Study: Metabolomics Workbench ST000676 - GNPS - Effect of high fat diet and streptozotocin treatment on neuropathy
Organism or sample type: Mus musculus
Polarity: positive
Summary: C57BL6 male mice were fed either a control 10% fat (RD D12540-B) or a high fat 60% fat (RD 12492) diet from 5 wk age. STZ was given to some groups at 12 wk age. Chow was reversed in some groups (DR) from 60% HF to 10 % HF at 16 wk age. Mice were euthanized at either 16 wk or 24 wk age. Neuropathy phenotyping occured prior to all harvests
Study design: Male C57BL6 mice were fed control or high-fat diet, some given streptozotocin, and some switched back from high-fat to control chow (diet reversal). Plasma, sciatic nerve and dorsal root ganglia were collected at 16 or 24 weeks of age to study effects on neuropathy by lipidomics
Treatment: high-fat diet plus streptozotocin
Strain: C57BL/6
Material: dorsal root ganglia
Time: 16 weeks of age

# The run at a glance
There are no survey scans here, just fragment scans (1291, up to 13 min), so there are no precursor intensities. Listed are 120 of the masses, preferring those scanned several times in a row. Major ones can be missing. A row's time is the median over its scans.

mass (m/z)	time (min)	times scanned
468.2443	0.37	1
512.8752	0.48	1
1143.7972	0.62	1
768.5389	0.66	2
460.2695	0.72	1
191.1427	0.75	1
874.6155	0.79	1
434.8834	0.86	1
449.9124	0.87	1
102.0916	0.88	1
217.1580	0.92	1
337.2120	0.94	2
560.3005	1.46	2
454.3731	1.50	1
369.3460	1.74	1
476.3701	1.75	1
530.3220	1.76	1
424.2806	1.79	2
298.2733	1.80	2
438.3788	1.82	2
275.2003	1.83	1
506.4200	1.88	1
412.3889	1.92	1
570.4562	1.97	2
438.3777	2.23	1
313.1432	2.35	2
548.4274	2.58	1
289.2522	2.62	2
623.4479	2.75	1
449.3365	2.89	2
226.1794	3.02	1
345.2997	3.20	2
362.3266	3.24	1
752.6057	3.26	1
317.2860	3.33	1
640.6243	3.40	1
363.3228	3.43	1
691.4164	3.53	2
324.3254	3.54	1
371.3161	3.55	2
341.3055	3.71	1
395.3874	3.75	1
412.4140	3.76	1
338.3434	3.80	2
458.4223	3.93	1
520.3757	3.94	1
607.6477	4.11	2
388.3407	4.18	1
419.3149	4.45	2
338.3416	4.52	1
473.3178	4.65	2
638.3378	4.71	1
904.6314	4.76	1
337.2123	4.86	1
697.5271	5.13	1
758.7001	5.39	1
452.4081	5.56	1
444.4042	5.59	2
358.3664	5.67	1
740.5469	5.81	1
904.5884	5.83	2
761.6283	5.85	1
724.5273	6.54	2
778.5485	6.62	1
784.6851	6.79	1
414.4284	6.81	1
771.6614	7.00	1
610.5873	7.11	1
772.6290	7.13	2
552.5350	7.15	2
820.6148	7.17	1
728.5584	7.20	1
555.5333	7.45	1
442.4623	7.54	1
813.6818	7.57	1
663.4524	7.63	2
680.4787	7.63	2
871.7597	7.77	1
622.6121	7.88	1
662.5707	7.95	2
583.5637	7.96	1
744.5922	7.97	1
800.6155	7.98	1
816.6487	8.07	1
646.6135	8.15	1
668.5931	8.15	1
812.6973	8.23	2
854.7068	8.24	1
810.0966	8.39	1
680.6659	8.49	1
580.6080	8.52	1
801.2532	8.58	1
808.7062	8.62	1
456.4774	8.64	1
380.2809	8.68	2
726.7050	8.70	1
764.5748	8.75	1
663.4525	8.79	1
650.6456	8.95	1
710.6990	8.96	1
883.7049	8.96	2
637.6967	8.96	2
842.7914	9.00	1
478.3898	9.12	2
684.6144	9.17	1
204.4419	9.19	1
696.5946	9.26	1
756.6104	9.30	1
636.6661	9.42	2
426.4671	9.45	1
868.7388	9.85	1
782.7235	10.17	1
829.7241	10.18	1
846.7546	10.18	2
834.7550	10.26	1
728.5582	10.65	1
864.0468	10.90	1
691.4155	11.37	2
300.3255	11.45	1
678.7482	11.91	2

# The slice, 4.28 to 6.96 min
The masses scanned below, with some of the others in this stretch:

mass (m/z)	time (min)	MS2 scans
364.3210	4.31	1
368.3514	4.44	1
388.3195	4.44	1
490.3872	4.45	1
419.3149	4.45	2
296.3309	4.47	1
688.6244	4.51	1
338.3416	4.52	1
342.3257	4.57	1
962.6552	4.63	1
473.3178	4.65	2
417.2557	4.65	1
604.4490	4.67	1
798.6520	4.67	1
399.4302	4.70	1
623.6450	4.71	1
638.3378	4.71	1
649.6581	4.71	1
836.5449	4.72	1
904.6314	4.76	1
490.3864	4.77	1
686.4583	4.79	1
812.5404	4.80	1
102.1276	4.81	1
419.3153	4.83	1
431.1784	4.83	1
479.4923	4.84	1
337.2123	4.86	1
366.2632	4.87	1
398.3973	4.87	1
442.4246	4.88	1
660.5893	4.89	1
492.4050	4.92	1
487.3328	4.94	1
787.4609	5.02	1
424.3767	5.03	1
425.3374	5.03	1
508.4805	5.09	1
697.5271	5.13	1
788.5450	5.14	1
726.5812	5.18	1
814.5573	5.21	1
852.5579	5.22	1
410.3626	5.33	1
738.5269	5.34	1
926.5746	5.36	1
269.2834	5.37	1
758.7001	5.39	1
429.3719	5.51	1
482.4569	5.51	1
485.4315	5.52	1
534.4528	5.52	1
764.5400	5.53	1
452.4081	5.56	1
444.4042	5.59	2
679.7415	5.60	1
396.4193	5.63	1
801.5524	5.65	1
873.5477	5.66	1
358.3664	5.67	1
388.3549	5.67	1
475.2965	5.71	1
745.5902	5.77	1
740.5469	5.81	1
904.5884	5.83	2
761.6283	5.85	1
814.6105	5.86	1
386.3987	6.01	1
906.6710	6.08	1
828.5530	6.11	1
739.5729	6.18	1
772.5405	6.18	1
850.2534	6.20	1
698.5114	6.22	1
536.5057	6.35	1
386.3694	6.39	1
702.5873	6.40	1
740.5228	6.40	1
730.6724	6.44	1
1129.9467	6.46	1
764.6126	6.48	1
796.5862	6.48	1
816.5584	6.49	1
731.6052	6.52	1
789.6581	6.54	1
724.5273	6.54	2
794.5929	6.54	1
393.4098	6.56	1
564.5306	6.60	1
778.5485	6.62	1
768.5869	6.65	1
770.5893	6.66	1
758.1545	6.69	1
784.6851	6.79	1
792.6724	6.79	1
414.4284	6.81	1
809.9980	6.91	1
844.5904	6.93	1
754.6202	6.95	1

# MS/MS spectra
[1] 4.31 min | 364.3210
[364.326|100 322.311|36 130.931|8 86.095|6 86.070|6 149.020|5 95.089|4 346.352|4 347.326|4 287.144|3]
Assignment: Mass differences fit C2H2O to 322.311. Fragments with one fitting formula: 86.095 C5H12N+, 86.070 C3H8N3+.

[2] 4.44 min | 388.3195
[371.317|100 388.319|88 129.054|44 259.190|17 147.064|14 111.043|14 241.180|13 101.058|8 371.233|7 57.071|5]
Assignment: Composition C23H43NNaO2+; not identified further. This ion alone may not settle the call. (p = 0.97).
Peak formulas, by exact mass:
- 111.043 = C6H7O2+
- 388.319 = precursor

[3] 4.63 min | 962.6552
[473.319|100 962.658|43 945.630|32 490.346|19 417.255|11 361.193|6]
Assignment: Tentative composition C58H94NO6P2+. (p = 0.71). Likely class: Benzene and substituted derivatives. This ion alone may not settle the call.
Peak formulas, by exact mass:
- 945.630 = C58H91O6P2+
- 962.658 = precursor

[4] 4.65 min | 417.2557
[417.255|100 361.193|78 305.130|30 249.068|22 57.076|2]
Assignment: Likely formula C25H37O3P ([M+H]+, ion C25H38O3P+). (p = 0.90). Likely class: Benzene and substituted derivatives.
Peak formulas, by exact mass:
- 249.068 = C13H14O3P+
- 305.130 = C17H22O3P+
- 361.193 = C21H30O3P+
- 417.255 = precursor
Candidates for C25H37O3P [M+H]+, with the chance of each:
- CC(C)(C)c1ccc(OP(C)(=O)Oc2ccc(C(C)(C)C)cc2C(C)(C)C)cc1 (in silico) 0.08
- Cc1ccc(OP(O)Oc2ccc(C(C)(C)C)cc2C(C)(C)C)c(C(C)(C)C)c1 0.05
- Cc1cc(C(C)(C)C)ccc1OP(O)Oc1ccc(C(C)(C)C)cc1C(C)(C)C 0.04
- none of these 0.83

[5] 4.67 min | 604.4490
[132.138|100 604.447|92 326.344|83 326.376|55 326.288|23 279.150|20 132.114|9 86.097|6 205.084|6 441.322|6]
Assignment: Fragments with one fitting formula: 132.138 C7H18NO+, 86.097 C5H12N+.

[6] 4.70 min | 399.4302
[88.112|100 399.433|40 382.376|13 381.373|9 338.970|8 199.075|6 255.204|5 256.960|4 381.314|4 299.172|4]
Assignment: Ranked ion formulas (unconfirmed): C25H55N2O+ 0.13. Fragments with one fitting formula: 88.112 C5H14N+.

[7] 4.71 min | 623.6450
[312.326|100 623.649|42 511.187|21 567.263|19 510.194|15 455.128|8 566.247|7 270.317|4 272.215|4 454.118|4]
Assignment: Tentative composition C40H83N2O2+. (p = 0.70).
Peak formulas, by exact mass:
- 312.326 = C20H42NO+
- 623.649 = precursor

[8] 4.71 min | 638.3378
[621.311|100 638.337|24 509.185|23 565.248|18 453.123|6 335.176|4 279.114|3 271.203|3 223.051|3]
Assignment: Tentative composition C33H54NO7P2+. (p = 0.59).
Peak formulas, by exact mass:
- 453.123 = C21H27O7P2+
- 509.185 = C25H35O7P2+
- 565.248 = C29H43O7P2+
- 621.311 = C33H51O7P2+
- 638.337 = precursor
Candidates for C33H50O7P2 [M+NH4]+, with the chance of each:
- CC(C)(C)c1ccc(OP2OCC3(CO2)COP(=O)(Oc2ccc(C(C)(C)C)cc2C(C)(C)C)OC3)c(C(C)(C)C)c1 0.39
- none of these 0.61

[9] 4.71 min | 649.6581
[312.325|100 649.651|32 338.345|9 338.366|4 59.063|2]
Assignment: Tentative composition C42H85N2O2+. (p = 0.64).
Peak formulas, by exact mass:
- 312.325 = C20H42NO+

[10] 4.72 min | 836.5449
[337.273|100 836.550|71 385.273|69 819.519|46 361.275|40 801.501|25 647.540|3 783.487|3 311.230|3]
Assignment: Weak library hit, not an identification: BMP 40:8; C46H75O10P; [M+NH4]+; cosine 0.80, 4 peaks. Mass differences fit NH3 to 819.519.

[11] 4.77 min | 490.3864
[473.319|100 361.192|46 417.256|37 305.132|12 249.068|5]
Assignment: Tentative composition C30H52NO4+. This scan alone may not settle the call. Some main peaks are unassigned, so the spectrum may be mixed.

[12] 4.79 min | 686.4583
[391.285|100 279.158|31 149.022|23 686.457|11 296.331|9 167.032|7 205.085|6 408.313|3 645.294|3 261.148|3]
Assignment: Tentative composition C40H64NO8+. This ion alone may not settle the call. (p = 0.58).
Peak formulas, by exact mass:
- 149.022 = C8H5O3+
- 205.085 = C12H13O3+
- 279.158 = C16H23O4+
- 296.331 = C20H42N+
- 391.285 = C24H39O4+
- 686.457 = precursor

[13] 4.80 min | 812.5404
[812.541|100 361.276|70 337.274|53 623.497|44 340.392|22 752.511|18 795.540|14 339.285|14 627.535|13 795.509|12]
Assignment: Composition C44H79NO10P+; not identified further. (p = 0.91).
Peak formulas, by exact mass:
- 337.274 = C21H37O3+
- 340.392 = C23H50N+
- 627.535 = C41H71O4+
- 795.540 = C44H78NO9P+•
- 812.541 = precursor

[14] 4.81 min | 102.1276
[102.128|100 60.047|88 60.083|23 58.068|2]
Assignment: Tentative composition C6H16N+.

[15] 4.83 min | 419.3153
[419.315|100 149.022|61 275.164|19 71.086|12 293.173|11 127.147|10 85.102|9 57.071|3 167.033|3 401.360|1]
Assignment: [M+H]+ of C26H42O4; probably Diisononyl phthalate, CC(C)CCCCCCOC(=O)c1ccccc1C(=O)OCCCCCCC(C)C or a near isomer. (p = 0.76). Likely class: Benzene and substituted derivatives.
Peak formulas, by exact mass:
- 71.086 = C5H11+
- 85.102 = C6H13+
- 149.022 = C8H5O3+
- 167.033 = C8H7O4+
- 275.164 = C17H23O3+
- 293.173 = C17H25O4+
- 419.315 = precursor

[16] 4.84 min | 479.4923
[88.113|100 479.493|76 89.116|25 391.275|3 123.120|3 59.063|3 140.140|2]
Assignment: Ranked ion formulas (unconfirmed): C31H63N2O+ 0.31. Fragments with one fitting formula: 88.113 C5H14N+.

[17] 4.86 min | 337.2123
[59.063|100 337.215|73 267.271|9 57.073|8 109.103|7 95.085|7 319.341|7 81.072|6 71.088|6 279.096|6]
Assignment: Fragments with one fitting formula: 95.085 C7H11+.

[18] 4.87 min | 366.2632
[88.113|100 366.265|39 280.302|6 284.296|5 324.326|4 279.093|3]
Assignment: Tentative composition C21H36NO4+. This scan alone may not settle the call. (p = 0.69).
Peak formulas, by exact mass:
- 88.113 = C5H14N+
- 366.265 = precursor

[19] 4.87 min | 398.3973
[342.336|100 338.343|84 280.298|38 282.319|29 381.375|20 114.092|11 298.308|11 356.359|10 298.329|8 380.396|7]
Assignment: Ranked ion formulas (unconfirmed): C25H52NO2+ 0.71. The first would be C25H51NO2 as [M+H]+. Assuming C25H52NO2+: peaks explained: 342.336 C21H44NO2+, 338.343 C22H44NO+, 298.308 C19H40NO+, 280.298 C19H38N+, 114.092 C6H12NO+.

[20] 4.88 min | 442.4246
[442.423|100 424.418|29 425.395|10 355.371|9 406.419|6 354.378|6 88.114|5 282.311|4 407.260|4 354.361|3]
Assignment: Tentative composition C27H56NO3+.

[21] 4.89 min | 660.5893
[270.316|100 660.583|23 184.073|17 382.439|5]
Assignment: Ranked ion formulas (unconfirmed): C42H78NO4+ 0.25.

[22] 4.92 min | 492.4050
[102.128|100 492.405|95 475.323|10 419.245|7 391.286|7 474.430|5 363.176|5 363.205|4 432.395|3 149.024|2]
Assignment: Tentative composition C30H54NO4+. This scan alone may not settle the call. (p = 0.71).
Peak formulas, by exact mass:
- 102.128 = C6H16N+
- 492.405 = precursor

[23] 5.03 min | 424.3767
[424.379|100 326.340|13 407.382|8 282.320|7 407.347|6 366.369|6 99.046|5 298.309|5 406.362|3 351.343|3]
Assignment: Tentative composition C26H50NO3+. This scan alone may not settle the call.

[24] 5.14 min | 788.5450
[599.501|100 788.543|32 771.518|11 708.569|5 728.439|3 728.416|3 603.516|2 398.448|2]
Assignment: Level 3: PG 36:4 | C42H75O10P | [M+NH4]+. Only the total of carbons and double bonds is known.
Peak formulas, by exact mass:
- 599.501 = C39H67O4+
- 771.518 = C42H76O10P+
- 788.543 = precursor

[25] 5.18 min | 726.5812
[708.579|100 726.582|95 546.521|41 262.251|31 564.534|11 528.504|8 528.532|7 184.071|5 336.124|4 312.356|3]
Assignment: Likely formula C42H79NO8 ([M+H]+, ion C42H80NO8+). (p = 0.98). Likely class: Sphingolipids.
Peak formulas, by exact mass:
- 262.251 = C18H32N+
- 528.532 = C33H70NO3+
- 546.521 = C36H68NO2+
- 564.534 = C36H70NO3+
- 708.579 = C42H78NO7+
- 726.582 = precursor

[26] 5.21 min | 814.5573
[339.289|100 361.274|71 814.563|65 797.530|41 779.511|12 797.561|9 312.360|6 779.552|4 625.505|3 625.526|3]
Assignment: Likely formula C44H77O10P ([M+NH4]+, ion C44H81NO10P+). (p = 0.97). Likely class: Glycerophospholipids.
Peak formulas, by exact mass:
- 312.360 = C21H46N+
- 339.289 = C21H39O3+
- 361.274 = C23H37O3+
- 797.530 = C44H78O10P+
- 814.563 = precursor

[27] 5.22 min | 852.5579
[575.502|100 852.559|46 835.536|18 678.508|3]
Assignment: Likely formula C43H79O13P ([M+NH4]+, ion C43H83NO13P+). (p = 0.97). Likely class: Glycerophospholipids.
Peak formulas, by exact mass:
- 575.502 = C37H67O4+
- 835.536 = C43H80O13P+
- 852.559 = precursor

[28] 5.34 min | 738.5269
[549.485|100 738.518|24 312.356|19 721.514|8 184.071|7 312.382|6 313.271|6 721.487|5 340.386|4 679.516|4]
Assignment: PG 32:1, C38H73O10P, [M+NH4]+; phosphatidylglycerol (or its isomer BMP) by its class-specific fragments. Sum composition; the individual chains are not resolved.
Peak formulas, by exact mass:
- 313.271 = C19H37O3+
- 549.485 = C35H65O4+

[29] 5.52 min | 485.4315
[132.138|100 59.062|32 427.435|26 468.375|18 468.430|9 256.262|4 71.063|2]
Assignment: Composition C28H57N2O4+; not identified further. This ion alone may not settle the call. (p = 0.96).
Peak formulas, by exact mass:
- 132.138 = C7H18NO+
- 256.262 = C16H34NO+

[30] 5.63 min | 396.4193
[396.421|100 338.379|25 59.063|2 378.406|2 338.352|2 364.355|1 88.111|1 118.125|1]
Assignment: Composition C26H54NO+; not identified further. (p = 0.99).
Peak formulas, by exact mass:
- 338.379 = C23H48N+
- 378.406 = C26H52N+
- 396.421 = precursor

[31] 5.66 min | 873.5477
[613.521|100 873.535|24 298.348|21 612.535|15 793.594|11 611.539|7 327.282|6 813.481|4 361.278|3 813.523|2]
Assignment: Lipid PI 37:4 (C46H81O13P, [M+H]+); chains and positions are not fixed. (p = 0.94).
Peak formulas, by exact mass:
- 611.539 = C41H71O3+
- 613.521 = C40H69O4+

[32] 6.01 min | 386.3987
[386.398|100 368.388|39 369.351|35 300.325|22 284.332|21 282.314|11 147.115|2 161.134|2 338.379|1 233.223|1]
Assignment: Composition C24H52NO2+; not identified further. (p = 0.99).
Peak formulas, by exact mass:
- 282.314 = C19H40N+
- 284.332 = C19H42N+
- 300.325 = C19H42NO+
- 368.388 = C24H50NO+
- 386.398 = precursor

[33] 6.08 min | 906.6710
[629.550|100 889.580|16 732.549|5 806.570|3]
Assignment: Tentative composition C51H93N3O8P+. This ion alone may not settle the call. (p = 0.51)

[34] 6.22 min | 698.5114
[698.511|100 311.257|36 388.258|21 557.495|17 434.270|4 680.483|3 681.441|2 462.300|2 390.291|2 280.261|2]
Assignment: Likely formula C39H72NO7P ([M+H]+, ion C39H73NO7P+). (p = 0.95). Likely class: Glycerophospholipids.
Peak formulas, by exact mass:
- 311.257 = C19H35O3+
- 388.258 = C20H39NO4P+
- 462.300 = C23H45NO6P+
- 557.495 = C37H65O3+
- 698.511 = precursor

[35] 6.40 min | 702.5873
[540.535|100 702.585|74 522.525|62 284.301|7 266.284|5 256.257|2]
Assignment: Probably HexCer 34:0;O2, C40H79NO8, as [M+H]+. (p = 0.75).
Peak formulas, by exact mass:
- 266.284 = C18H36N+
- 522.525 = C34H68NO2+
- 540.535 = C34H70NO3+
- 702.585 = precursor

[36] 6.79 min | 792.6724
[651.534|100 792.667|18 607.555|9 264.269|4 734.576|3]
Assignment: Tentative composition C48H90NO7+. Some main peaks are unassigned, so the spectrum may be mixed.

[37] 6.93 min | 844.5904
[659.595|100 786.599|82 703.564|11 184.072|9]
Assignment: Tentative composition C49H83NO8P+. (p = 0.82).
Peak formulas, by exact mass:
- 184.072 = C5H15NO4P+
- 659.595 = C43H79O4+
- 703.564 = C47H75O4+

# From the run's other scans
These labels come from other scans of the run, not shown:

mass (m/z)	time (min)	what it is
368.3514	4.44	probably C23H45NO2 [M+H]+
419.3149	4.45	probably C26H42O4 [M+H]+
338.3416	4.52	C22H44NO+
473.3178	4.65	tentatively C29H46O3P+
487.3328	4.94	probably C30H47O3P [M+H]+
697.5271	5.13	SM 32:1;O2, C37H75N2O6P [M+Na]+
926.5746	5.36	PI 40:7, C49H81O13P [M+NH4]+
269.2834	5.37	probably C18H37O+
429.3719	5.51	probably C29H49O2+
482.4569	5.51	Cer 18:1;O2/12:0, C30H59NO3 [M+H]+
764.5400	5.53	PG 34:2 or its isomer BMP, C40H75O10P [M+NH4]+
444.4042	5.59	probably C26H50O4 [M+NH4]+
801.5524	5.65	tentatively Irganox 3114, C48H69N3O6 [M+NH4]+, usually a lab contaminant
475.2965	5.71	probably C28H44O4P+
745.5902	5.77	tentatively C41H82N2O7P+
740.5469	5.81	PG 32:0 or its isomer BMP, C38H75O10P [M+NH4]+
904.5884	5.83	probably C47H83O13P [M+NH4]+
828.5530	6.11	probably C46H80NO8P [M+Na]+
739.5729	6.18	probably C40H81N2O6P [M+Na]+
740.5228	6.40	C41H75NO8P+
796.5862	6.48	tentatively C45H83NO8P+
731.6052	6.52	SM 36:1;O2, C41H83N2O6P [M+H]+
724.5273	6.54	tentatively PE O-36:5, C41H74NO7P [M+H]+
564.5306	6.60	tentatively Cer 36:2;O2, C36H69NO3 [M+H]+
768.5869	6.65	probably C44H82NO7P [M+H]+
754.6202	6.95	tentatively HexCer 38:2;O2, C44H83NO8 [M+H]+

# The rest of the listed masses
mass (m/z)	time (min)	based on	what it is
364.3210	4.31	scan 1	no label
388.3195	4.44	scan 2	probably C23H43NNaO2+
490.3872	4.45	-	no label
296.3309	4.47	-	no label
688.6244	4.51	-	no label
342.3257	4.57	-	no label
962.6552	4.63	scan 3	tentatively C58H94NO6P2+
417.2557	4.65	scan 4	probably C25H37O3P [M+H]+
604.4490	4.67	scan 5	no label
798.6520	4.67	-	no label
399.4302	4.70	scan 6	no label
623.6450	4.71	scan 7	tentatively C40H83N2O2+
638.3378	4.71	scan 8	tentatively C33H54NO7P2+
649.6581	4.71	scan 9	tentatively C42H85N2O2+
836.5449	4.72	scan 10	no label
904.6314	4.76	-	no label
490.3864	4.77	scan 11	tentatively C30H52NO4+ (the spectrum may be mixed)
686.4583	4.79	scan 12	tentatively C40H64NO8+
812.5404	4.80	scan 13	C44H79NO10P+
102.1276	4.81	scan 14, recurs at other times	tentatively C6H16N+ (perhaps background, or a peak's tail)
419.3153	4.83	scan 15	likely Diisononyl phthalate or an isomer, C26H42O4 [M+H]+, usually a lab contaminant
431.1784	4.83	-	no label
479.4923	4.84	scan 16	no label
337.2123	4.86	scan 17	no label
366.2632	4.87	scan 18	tentatively C21H36NO4+
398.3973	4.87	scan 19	no label
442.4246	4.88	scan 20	tentatively C27H56NO3+
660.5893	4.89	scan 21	no label
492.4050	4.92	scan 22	tentatively C30H54NO4+
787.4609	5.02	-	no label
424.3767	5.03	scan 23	tentatively C26H50NO3+
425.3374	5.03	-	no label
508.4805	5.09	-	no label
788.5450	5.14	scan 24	PG 36:4 or its isomer BMP, C42H75O10P [M+NH4]+
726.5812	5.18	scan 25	probably C42H79NO8 [M+H]+
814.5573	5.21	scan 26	probably C44H77O10P [M+NH4]+
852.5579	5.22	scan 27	probably C43H79O13P [M+NH4]+
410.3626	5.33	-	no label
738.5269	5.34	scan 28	PG 32:1 or its isomer BMP, C38H73O10P [M+NH4]+
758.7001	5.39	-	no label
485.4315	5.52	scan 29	probably C28H57N2O4+
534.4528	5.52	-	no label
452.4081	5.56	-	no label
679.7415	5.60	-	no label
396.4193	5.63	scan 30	C26H54NO+
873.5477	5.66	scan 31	PI 37:4, C46H81O13P [M+H]+
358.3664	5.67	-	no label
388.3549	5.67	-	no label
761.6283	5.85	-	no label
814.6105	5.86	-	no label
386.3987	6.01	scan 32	C24H52NO2+
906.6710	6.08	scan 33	tentatively C51H93N3O8P+
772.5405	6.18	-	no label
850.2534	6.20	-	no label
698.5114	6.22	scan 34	probably C39H72NO7P [M+H]+
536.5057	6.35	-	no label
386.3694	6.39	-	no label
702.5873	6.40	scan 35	likely HexCer 34:0;O2, C40H79NO8 [M+H]+
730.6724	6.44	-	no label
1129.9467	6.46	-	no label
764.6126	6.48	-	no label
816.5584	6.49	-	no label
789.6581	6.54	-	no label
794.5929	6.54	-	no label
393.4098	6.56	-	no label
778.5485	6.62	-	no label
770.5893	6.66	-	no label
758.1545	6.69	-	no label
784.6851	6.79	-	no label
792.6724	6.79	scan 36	tentatively C48H90NO7+ (the spectrum may be mixed)
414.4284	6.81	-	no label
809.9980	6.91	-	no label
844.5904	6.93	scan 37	tentatively C49H83NO8P+